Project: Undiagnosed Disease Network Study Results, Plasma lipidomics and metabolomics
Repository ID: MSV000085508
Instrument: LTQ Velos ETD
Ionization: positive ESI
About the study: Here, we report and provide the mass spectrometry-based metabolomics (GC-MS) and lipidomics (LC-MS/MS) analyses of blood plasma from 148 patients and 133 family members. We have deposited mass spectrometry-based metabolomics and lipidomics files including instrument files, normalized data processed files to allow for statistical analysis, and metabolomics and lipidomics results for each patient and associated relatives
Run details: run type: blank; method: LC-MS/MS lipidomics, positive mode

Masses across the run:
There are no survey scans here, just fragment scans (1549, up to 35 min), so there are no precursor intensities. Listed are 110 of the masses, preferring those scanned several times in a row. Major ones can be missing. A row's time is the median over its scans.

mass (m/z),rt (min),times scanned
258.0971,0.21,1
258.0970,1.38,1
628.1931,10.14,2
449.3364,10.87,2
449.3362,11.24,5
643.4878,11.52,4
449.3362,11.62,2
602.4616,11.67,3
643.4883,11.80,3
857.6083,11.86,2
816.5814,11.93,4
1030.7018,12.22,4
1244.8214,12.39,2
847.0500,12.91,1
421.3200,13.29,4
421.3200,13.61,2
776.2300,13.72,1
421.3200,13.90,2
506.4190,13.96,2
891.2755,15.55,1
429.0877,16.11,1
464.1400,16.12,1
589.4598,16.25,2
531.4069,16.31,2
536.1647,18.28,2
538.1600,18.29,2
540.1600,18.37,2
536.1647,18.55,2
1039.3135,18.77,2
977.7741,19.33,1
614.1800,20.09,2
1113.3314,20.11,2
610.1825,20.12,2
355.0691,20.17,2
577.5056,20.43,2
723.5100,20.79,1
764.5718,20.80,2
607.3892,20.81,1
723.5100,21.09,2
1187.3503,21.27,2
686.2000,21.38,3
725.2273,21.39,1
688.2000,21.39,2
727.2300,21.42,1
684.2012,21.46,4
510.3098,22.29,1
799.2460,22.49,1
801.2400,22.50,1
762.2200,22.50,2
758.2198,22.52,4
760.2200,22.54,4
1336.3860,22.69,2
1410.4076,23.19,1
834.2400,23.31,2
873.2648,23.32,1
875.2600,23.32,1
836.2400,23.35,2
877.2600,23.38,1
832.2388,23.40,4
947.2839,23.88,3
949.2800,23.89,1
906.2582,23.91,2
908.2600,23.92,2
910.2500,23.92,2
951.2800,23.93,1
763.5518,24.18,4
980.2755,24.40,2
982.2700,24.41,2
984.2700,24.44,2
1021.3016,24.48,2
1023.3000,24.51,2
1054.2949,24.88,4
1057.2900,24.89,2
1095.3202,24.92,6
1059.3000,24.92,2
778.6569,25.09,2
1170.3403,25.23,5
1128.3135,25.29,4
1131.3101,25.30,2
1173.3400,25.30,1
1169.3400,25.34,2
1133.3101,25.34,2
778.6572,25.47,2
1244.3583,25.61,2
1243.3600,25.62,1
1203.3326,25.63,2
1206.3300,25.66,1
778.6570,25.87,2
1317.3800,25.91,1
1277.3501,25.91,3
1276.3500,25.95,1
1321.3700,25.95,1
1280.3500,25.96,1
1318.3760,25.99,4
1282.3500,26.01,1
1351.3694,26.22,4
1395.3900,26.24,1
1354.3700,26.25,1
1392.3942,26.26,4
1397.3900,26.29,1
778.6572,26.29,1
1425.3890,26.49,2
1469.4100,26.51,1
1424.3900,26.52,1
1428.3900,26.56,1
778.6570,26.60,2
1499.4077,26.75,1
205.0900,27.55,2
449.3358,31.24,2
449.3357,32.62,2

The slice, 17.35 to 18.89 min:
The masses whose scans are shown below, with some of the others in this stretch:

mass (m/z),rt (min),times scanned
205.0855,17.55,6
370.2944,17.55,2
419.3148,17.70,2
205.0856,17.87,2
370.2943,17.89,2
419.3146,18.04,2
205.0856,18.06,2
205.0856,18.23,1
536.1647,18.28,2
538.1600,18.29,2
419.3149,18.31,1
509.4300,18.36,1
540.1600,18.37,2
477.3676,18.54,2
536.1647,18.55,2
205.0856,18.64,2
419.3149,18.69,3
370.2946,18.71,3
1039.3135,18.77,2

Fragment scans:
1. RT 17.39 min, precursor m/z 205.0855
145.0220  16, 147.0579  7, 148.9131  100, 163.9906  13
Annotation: Tentative composition C12H13O3+. This scan alone may not settle the call. Some main peaks are unassigned, so the spectrum may be mixed.

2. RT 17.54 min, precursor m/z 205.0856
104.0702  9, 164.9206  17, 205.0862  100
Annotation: Tentative composition C12H13O3+. This scan alone may not settle the call.

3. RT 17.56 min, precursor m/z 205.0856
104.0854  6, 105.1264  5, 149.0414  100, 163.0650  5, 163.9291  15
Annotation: Tentative composition C12H13O3+. This scan alone may not settle the call. Some main peaks are unassigned, so the spectrum may be mixed.

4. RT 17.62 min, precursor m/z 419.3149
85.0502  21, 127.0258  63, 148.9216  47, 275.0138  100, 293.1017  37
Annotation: Composition C26H43O4+; not identified further. This scan alone may not settle the call. Some main peaks are unassigned, so the spectrum may be mixed.

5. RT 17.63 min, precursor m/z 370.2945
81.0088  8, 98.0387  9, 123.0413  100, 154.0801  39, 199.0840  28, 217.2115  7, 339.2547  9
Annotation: Tentative composition C21H40NO4+. This scan alone may not settle the call. Some main peaks are unassigned, so the spectrum may be mixed.

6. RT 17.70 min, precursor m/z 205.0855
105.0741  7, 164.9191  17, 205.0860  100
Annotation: Tentative composition C12H13O3+. This scan alone may not settle the call.

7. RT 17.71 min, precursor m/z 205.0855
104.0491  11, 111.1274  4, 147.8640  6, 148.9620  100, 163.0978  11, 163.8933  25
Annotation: Tentative composition C12H13O3+. This scan alone may not settle the call. Some main peaks are unassigned, so the spectrum may be mixed.

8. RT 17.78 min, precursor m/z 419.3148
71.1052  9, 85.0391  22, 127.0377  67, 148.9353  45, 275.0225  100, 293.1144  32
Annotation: Tentative composition C26H43O4+. Some main peaks are unassigned, so the spectrum may be mixed.

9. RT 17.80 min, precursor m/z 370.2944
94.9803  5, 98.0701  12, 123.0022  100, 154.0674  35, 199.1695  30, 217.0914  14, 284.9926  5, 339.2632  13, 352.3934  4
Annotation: Tentative composition C21H40NO4+. This scan alone may not settle the call. Some main peaks are unassigned, so the spectrum may be mixed.

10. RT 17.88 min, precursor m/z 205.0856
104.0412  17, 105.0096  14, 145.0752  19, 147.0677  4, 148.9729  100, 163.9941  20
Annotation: Tentative composition C12H13O3+. This scan alone may not settle the call. Some main peaks are unassigned, so the spectrum may be mixed.

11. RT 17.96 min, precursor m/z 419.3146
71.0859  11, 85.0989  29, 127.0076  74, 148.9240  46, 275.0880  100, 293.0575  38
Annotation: Tentative composition C26H43O4+. This scan alone may not settle the call. Some main peaks are unassigned, so the spectrum may be mixed.

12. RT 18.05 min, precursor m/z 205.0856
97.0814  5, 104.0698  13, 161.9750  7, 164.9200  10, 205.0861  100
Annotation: Tentative composition C12H13O3+. This scan alone may not settle the call.

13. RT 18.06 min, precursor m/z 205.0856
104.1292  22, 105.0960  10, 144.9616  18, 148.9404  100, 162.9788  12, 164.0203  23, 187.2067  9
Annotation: Tentative composition C12H13O3+. This scan alone may not settle the call. Some main peaks are unassigned, so the spectrum may be mixed.

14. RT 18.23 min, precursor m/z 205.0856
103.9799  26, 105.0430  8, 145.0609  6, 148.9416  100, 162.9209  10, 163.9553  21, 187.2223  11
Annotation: Tentative composition C12H13O3+. This scan alone may not settle the call. Some main peaks are unassigned, so the spectrum may be mixed.

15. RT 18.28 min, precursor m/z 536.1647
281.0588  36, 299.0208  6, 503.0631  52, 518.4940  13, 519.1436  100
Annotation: Likely siloxane background ion. This scan alone may not settle the call.

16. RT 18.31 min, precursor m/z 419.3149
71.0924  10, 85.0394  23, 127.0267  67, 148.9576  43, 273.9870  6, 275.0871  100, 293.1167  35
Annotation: Tentative composition C26H43O4+. This scan alone may not settle the call. Some main peaks are unassigned, so the spectrum may be mixed.

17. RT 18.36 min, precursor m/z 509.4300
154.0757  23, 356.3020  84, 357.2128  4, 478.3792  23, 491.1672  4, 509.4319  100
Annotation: Candidate ion formulas, none certain: C30H57N2O4+, score 0.33. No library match.

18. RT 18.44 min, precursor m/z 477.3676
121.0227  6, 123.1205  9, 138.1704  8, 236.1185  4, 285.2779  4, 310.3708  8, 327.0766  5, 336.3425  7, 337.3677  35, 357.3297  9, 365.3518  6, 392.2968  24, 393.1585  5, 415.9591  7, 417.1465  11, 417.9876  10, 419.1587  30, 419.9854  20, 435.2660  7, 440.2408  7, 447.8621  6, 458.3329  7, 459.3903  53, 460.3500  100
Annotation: Tentative composition C28H49N2O4+. Some main peaks are unassigned, so the spectrum may be mixed.

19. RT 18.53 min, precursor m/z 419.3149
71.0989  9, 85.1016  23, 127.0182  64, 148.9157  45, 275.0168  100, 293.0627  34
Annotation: Tentative composition C26H43O4+. Some main peaks are unassigned, so the spectrum may be mixed.

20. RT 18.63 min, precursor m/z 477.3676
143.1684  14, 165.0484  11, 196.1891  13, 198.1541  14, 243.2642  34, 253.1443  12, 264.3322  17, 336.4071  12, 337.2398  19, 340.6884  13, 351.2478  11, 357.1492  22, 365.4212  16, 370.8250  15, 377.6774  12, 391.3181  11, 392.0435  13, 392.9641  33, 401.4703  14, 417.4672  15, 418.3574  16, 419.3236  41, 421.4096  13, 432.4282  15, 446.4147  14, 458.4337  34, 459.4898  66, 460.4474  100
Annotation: Tentative composition C28H49N2O4+. This scan alone may not settle the call. Some main peaks are unassigned, so the spectrum may be mixed.

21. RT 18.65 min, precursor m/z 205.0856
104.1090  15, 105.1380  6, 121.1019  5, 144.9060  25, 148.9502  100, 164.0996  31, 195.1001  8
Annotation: Tentative composition C12H13O3+. This scan alone may not settle the call. Some main peaks are unassigned, so the spectrum may be mixed.

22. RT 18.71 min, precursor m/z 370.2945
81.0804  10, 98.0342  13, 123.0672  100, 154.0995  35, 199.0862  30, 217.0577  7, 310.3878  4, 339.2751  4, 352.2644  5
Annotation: Candidate ion formulas, none certain: C21H40NO4+, score 0.51. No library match.

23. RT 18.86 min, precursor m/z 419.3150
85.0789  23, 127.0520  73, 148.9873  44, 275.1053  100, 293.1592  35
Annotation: Tentative composition C26H43O4+. This scan alone may not settle the call. Some main peaks are unassigned, so the spectrum may be mixed.

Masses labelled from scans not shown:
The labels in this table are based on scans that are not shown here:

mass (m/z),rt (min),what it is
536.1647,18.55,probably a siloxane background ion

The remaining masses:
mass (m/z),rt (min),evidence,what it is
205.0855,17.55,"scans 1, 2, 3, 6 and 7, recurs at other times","tentatively C12H13O3+ (the spectrum may be mixed) (perhaps background, or a peak's tail)"
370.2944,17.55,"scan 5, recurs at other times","tentatively C21H40NO4+ (the spectrum may be mixed) (perhaps background, or a peak's tail)"
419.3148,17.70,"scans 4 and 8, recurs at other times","probably C26H43O4+ (the spectrum may be mixed) (perhaps background, or a peak's tail)"
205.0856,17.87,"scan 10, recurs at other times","tentatively C12H13O3+ (the spectrum may be mixed) (perhaps background, or a peak's tail)"
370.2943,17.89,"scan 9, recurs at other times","tentatively C21H40NO4+ (the spectrum may be mixed) (perhaps background, or a peak's tail)"
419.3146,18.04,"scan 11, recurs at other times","tentatively C26H43O4+ (the spectrum may be mixed) (perhaps background, or a peak's tail)"
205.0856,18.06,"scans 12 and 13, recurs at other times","tentatively C12H13O3+ (perhaps background, or a peak's tail)"
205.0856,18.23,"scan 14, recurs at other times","tentatively C12H13O3+ (the spectrum may be mixed) (perhaps background, or a peak's tail)"
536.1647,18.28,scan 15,probably a siloxane background ion
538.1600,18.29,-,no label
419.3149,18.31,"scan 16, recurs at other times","tentatively C26H43O4+ (the spectrum may be mixed) (perhaps background, or a peak's tail)"
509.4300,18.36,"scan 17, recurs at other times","no label (perhaps background, or a peak's tail)"
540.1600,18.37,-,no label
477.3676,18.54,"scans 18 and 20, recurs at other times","tentatively C28H49N2O4+ (the spectrum may be mixed) (perhaps background, or a peak's tail)"
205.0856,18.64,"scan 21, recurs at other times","tentatively C12H13O3+ (the spectrum may be mixed) (perhaps background, or a peak's tail)"
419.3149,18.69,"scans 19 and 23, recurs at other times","tentatively C26H43O4+ (the spectrum may be mixed) (perhaps background, or a peak's tail)"
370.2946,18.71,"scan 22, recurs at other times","no label (perhaps background, or a peak's tail)"
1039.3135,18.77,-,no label